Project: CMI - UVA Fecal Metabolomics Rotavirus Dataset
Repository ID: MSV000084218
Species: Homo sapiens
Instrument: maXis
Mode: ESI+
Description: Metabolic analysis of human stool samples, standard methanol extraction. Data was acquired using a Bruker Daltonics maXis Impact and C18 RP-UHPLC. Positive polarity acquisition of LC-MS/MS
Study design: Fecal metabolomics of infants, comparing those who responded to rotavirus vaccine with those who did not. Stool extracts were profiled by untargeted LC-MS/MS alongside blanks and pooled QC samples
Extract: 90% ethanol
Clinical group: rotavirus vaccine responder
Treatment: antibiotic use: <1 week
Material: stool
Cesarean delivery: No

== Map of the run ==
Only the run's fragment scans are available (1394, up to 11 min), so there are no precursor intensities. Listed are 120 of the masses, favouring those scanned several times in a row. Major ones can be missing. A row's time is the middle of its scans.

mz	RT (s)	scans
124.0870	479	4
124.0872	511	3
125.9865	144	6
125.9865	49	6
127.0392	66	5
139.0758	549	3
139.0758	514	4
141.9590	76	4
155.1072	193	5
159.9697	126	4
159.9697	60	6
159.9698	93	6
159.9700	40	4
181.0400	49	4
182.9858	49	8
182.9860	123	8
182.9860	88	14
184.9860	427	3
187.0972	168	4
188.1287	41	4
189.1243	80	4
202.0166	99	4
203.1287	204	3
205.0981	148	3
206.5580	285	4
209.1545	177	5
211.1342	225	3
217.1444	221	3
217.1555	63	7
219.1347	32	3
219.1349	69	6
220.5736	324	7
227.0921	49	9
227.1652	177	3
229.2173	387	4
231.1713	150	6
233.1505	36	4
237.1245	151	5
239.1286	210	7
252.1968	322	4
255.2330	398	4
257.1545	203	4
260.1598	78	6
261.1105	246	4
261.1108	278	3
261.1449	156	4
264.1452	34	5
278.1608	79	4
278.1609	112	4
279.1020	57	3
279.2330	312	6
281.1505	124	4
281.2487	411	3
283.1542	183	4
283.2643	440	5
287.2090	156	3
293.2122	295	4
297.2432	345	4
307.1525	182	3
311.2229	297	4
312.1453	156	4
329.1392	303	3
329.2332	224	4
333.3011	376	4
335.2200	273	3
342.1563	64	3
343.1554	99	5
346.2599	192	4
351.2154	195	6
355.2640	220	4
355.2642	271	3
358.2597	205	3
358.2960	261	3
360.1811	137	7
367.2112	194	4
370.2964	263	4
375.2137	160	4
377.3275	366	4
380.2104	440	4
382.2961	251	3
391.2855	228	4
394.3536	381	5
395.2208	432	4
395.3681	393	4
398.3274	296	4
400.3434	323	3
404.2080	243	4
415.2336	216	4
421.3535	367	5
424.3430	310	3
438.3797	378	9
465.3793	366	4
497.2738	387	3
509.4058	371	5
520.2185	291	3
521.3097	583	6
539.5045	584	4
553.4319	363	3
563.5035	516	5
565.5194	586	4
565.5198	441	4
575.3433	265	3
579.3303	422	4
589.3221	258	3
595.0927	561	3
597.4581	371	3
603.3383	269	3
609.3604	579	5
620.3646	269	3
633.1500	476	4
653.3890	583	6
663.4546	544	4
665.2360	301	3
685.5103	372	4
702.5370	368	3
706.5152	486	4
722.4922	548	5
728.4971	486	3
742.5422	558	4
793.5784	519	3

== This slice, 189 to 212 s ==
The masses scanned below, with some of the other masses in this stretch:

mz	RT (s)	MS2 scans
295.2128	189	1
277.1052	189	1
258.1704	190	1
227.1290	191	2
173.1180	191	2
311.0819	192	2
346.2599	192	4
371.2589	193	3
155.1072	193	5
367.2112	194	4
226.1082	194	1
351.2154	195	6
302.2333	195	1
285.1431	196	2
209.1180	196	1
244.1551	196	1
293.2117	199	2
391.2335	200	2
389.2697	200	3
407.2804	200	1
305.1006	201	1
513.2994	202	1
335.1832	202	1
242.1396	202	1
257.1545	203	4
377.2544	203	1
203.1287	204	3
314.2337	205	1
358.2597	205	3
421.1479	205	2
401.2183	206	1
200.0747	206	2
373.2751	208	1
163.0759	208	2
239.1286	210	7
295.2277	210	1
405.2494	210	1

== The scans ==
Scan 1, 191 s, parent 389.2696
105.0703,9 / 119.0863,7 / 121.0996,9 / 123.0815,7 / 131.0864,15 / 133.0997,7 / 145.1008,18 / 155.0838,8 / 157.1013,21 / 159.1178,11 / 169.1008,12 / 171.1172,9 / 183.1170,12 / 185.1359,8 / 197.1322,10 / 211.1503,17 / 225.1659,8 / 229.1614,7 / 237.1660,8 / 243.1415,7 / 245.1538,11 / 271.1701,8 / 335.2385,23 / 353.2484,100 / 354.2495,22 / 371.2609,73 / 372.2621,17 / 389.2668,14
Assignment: Ion formula C24H37O4+; adduct and structure open. Likely class: Steroids and steroid derivatives.
Structure candidates, most likely first:
3beta-Hydroxy-11-oxo-5beta-chol-8-en-24-oic Acid, CC(CCC(=O)O)C1CCC2C3=C(C(=O)CC21C)C1(C)CCC(O)CC1CC3 as [M+H]+ (0.04)
3,12-Diketocholanic acid, CC(CCC(=O)O)C1CCC2C3CCC4CC(=O)CCC4(C)C3CC(=O)C12C as [M+H]+ (0.04)
3beta,7alpha,12alpha-Trihydroxychol-5-en-24-oic Acid, CC(CCC(=O)O)C1CCC2C3C(O)C=C4CC(O)CCC4(C)C3CC(O)C12C as [M+H-H2O]+ (0.03)
none of these (0.89)
Peak assignments:
m/z 389.2668 C24H37O4+ (precursor)
m/z 353.2484 C24H33O2+ loss of 2 H2O
m/z 335.2385 C24H31O+ loss of 3 H2O
m/z 271.1701 C18H23O2+
m/z 245.1538 C16H21O2+
m/z 197.1322 C15H17+
m/z 183.1170 C14H15+
m/z 171.1172 C13H15+
m/z 169.1008 C13H13+
m/z 159.1178 C12H15+
m/z 157.1013 C12H13+
m/z 145.1008 C11H13+
m/z 131.0864 C10H11+
m/z 123.0815 C8H11O+
m/z 119.0863 C9H11+
m/z 105.0703 C8H9+

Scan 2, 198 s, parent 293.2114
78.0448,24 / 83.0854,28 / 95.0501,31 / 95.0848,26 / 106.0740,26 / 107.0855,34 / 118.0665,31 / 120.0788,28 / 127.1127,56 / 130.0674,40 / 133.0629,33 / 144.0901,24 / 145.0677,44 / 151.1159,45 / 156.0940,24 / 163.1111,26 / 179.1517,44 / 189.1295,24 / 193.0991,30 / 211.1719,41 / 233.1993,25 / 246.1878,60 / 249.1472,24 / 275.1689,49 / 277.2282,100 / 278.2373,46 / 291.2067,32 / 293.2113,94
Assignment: Small ions: 127.1127 C8H15O+, 107.0855 C8H11+, 83.0854 C6H11+.

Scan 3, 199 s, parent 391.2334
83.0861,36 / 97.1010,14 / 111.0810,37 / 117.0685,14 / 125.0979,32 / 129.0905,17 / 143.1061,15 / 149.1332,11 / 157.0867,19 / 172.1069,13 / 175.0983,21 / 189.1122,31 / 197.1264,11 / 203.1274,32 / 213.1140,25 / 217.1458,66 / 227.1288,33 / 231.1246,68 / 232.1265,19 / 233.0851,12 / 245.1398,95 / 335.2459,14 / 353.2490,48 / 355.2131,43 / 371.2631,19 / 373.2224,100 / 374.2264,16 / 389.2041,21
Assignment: Tentative composition C19H35O8+. This scan alone may not settle the call.
Structure candidates for C19H34O8 [M+H]+, most likely first:
CCC(CC(C)C(=O)OCC(O)COC(=O)CCCCCCO)C(=O)OC (0.16)
none of these (0.84)
Peak assignments:
m/z 373.2224 C19H33O7+ loss of H2O
m/z 355.2131 C19H31O6+ loss of 2 H2O
m/z 245.1398 C12H21O5+
m/z 227.1288 C12H19O4+
m/z 203.1274 C10H19O4+
m/z 189.1122 C9H17O4+
m/z 157.0867 C8H13O3+
m/z 149.1332 C11H17+
m/z 143.1061 C8H15O2+
m/z 129.0905 C7H13O2+
m/z 111.0810 C7H11O+
m/z 97.1010 C7H13+
m/z 83.0861 C6H11+

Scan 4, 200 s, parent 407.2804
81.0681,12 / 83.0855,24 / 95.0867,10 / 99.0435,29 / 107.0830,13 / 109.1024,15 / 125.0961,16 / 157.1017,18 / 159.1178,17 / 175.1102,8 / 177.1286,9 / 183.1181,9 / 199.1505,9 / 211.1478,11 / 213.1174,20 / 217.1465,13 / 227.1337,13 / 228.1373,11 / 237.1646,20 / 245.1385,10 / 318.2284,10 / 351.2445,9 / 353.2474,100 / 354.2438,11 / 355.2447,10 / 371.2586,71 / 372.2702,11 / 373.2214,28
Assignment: Ion formula C24H39O5+; adduct and structure open. Likely class: Steroids and steroid derivatives.
Structure candidates for C24H38O5 [M+H]+, most likely first:
7-Ketodeoxycholic acid, CC(CCC(=O)O)C1CCC2C3C(=O)CC4CC(O)CCC4(C)C3CC(O)C12C (0.07)
3alpha,9alpha-Dihydroxy-11-oxo-5beta-cholan-24-oic Acid, CC(CCC(=O)O)C1CCC2C3CCC4CC(O)CCC4(C)C3(O)C(=O)CC12C (0.04)
3beta,7alpha,12alpha-Trihydroxychol-5-en-24-oic Acid, CC(CCC(=O)O)C1CCC2C3C(O)C=C4CC(O)CCC4(C)C3CC(O)C12C (0.04)
3-alpha-7-beta-12-keto, CC(CCC(=O)O)C1CCC2C3C(O)CC4CC(O)CCC4(C)C3CC(=O)C12C (0.04)
3alpha,12beta-Dihydroxy-11-oxo-5beta-cholan-24-oic Acid, CC(CCC(=O)O)C1CCC2C3CCC4CC(O)CCC4(C)C3C(=O)C(O)C12C (0.03)
none of these (0.78)
Peak assignments:
m/z 371.2586 C24H35O3+ loss of 2 H2O
m/z 353.2474 C24H33O2+ loss of 3 H2O
m/z 245.1385 C12H21O5+
m/z 211.1478 C16H19+
m/z 183.1181 C14H15+
m/z 177.1286 C12H17O+
m/z 159.1178 C12H15+
m/z 157.1017 C12H13+
m/z 125.0961 C8H13O+
m/z 109.1024 C8H13+
m/z 99.0435 C5H7O2+
m/z 95.0867 C7H11+
m/z 83.0855 C6H11+

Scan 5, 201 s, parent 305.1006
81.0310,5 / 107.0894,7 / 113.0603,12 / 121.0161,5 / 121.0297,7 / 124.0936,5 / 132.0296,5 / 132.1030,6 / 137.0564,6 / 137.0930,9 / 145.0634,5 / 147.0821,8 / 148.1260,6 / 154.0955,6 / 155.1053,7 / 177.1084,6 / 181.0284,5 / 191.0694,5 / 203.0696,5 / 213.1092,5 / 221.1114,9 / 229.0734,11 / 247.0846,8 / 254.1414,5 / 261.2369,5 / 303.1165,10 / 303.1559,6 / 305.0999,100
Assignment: Tentative composition C14H18NaO6+.

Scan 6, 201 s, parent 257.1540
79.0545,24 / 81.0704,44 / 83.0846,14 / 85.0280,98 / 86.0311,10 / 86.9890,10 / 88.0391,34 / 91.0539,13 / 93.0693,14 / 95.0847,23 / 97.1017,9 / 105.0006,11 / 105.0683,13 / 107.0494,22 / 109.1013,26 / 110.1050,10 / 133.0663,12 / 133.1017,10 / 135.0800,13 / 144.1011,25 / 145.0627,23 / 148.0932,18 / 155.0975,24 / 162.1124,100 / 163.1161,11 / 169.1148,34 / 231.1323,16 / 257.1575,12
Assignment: Tentative composition C17H21O2+. This scan alone may not settle the call.

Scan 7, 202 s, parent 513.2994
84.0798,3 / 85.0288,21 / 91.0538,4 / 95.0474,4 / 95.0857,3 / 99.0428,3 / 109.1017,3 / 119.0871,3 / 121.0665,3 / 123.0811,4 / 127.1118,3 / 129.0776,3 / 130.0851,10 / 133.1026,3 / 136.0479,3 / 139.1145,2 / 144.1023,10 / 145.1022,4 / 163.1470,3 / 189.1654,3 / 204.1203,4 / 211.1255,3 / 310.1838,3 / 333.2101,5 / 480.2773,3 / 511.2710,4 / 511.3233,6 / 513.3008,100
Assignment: Small ions: 144.1023 C7H14NO2+, 127.1118 C8H15O+, 123.0811 C8H11O+, 109.1017 C8H13+, 95.0857 C7H11+, 85.0288 C4H5O2+.

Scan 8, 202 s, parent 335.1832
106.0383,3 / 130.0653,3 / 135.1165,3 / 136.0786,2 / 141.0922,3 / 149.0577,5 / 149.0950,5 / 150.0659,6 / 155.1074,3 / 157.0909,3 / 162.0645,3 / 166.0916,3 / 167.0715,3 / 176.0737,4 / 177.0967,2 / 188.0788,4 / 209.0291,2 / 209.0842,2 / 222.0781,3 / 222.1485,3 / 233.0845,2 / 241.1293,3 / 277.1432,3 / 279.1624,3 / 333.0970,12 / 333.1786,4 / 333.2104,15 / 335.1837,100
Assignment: Small ions: 155.1074 C9H15O2+, 150.0659 C7H8N3O+, 130.0653 C9H8N+.

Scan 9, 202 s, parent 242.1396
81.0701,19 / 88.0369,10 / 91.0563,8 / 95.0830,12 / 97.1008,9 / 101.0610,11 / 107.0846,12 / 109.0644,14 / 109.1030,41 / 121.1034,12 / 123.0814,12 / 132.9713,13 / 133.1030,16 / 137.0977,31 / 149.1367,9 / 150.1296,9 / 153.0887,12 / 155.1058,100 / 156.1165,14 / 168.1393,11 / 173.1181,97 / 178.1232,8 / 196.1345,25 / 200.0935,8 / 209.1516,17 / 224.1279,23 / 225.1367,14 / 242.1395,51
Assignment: Ion formula C12H20NO4+; adduct and structure open.

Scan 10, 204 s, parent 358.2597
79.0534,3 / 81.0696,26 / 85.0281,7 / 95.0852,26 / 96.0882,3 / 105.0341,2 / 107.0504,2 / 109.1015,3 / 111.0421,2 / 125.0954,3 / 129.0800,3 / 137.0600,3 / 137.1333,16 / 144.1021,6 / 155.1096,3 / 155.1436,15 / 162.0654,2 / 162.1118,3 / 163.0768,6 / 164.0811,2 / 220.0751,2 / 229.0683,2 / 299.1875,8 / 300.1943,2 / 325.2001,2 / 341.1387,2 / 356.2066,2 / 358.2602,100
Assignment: Ion C19H36NO5+, likely [M+H]+ of C19H35NO5; structure open.
Peak assignments:
m/z 358.2602 C19H36NO5+ (precursor)
m/z 155.1436 C10H19O+
m/z 144.1021 C7H14NO2+
m/z 137.1333 C10H17+
m/z 137.0600 C8H9O2+
m/z 109.1015 C8H13+
m/z 107.0504 C7H7O+
m/z 105.0341 C7H5O+
m/z 95.0852 C7H11+
m/z 85.0281 C4H5O2+
m/z 81.0696 C6H9+

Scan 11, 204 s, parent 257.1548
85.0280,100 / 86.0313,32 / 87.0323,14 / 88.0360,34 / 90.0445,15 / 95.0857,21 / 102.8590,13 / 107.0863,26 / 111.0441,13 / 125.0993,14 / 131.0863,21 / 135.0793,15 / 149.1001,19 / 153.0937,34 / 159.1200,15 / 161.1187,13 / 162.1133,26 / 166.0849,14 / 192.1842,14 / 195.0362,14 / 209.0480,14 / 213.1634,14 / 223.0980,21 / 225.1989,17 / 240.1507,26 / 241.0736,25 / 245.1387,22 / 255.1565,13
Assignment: Tentative composition C17H21O2+. Some main peaks are unassigned, so the spectrum may be mixed.

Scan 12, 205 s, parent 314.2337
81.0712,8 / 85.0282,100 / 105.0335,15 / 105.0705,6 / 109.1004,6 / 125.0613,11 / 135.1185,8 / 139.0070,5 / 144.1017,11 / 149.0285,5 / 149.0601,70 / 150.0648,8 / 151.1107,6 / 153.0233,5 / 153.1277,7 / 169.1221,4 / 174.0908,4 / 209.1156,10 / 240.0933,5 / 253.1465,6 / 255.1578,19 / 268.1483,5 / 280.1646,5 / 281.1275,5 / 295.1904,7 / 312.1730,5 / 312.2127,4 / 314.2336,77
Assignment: Ion formula C17H32NO4+; adduct and structure open. Likely class: Fatty Acyls.
Peak assignments:
m/z 314.2336 C17H32NO4+ (precursor)
m/z 169.1221 C10H17O2+
m/z 153.1277 C10H17O+
m/z 149.0601 C9H9O2+
m/z 144.1017 C7H14NO2+
m/z 105.0705 C8H9+
m/z 105.0335 C7H5O+
m/z 85.0282 C4H5O2+

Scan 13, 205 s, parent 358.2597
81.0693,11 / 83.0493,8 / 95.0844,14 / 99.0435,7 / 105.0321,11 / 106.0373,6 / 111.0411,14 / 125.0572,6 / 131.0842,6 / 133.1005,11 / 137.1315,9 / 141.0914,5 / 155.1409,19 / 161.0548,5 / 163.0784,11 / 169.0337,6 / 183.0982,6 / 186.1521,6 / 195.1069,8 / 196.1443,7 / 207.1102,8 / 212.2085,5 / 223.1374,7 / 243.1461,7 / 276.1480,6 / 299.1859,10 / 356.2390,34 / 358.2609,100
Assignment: Tentative composition C19H36NO5+. This scan alone may not settle the call.

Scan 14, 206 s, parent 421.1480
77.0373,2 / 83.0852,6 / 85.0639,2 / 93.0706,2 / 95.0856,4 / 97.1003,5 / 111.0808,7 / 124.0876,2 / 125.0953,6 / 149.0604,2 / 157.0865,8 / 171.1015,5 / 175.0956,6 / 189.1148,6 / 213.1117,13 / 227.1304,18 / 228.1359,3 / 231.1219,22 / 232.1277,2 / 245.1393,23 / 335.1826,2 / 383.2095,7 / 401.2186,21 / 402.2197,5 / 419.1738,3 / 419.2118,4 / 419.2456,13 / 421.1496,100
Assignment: Tentative composition C19H26NaO9+. This ion alone may not settle the call.

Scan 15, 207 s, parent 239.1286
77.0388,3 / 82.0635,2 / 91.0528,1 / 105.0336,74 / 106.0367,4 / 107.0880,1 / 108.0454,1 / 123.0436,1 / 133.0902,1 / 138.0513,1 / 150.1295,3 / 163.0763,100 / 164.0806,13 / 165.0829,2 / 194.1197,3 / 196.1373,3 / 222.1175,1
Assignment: Ion C13H19O4+, likely [M+H]+ of C13H18O4; structure open. Likely class: Benzene and substituted derivatives. This scan alone may not settle the call.
Peak assignments:
m/z 163.0763 C10H11O2+ loss of C3H8O2
m/z 105.0336 C7H5O+

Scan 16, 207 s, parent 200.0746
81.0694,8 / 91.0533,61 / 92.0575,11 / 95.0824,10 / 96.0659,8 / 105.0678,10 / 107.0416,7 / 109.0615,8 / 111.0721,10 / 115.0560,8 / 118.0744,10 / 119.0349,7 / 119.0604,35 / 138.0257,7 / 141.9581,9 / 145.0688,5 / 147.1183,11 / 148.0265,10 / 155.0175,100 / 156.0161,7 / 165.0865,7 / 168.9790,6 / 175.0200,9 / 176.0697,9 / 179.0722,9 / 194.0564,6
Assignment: Ion formula C9H14NO2S+; adduct and structure open. This scan alone may not settle the call.

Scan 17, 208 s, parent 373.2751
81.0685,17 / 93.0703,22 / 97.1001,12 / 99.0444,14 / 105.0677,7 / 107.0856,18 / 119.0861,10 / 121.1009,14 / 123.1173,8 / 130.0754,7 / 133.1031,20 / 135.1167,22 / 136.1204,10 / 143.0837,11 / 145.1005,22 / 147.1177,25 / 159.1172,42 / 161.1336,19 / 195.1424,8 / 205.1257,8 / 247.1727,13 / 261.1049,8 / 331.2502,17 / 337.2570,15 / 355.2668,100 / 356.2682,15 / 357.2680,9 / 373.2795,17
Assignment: Ion formula C24H37O3+; adduct and structure open.

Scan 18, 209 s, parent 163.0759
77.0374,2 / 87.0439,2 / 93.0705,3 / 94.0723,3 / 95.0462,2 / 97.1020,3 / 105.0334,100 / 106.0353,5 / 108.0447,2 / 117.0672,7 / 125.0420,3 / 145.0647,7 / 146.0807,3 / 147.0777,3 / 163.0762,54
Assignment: Ion formula C10H11O2+; adduct and structure open. This scan alone may not settle the call.
Structure candidates for C10H10O2 [M+H]+, most likely first:
Allyl benzoate, C=CCOC(=O)c1ccccc1 (0.43)
Benzoylacetone, CC(=O)CC(=O)c1ccccc1 (0.16)
none of these (0.41)
Peak assignments:
m/z 163.0762 C10H11O2+ (precursor)
m/z 145.0647 C10H9O+ loss of H2O
m/z 105.0334 C7H5O+ loss of C3H6O

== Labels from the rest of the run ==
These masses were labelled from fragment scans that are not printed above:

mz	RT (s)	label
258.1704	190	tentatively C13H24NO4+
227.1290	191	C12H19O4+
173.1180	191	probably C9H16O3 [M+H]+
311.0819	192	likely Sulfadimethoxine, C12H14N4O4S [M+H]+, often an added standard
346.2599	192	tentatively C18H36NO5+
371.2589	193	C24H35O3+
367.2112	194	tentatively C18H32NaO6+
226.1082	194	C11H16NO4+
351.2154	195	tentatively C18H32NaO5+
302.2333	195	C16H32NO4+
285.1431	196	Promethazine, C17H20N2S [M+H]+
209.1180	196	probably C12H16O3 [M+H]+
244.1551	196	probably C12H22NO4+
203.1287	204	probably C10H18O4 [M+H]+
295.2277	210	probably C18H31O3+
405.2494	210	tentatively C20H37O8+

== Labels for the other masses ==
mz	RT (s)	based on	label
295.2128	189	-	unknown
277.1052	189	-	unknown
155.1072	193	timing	probably [M+H-H2O]+ of the molecule that gives 173.1180 (C9H16O3)
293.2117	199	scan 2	unknown
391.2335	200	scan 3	tentatively C19H35O8+
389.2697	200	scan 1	C24H37O4+
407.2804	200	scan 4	C24H39O5+
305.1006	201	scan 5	tentatively C14H18NaO6+
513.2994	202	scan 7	unknown
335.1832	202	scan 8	unknown
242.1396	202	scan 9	probably C12H20NO4+
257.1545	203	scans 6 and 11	tentatively C17H21O2+
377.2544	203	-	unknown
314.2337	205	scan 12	C17H32NO4+
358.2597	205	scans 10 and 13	probably C19H35NO5 [M+H]+
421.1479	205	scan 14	tentatively C19H26NaO9+
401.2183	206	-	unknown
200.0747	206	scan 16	probably C9H14NO2S+
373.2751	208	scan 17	probably C24H37O3+
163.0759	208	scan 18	probably C10H11O2+
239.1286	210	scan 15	probably C13H18O4 [M+H]+

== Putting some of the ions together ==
- At 191 s, 2 masses probably come from one molecule, C9H16O3: 173.1180 [M+H]+ and 155.1072 [M+H-H2O]+.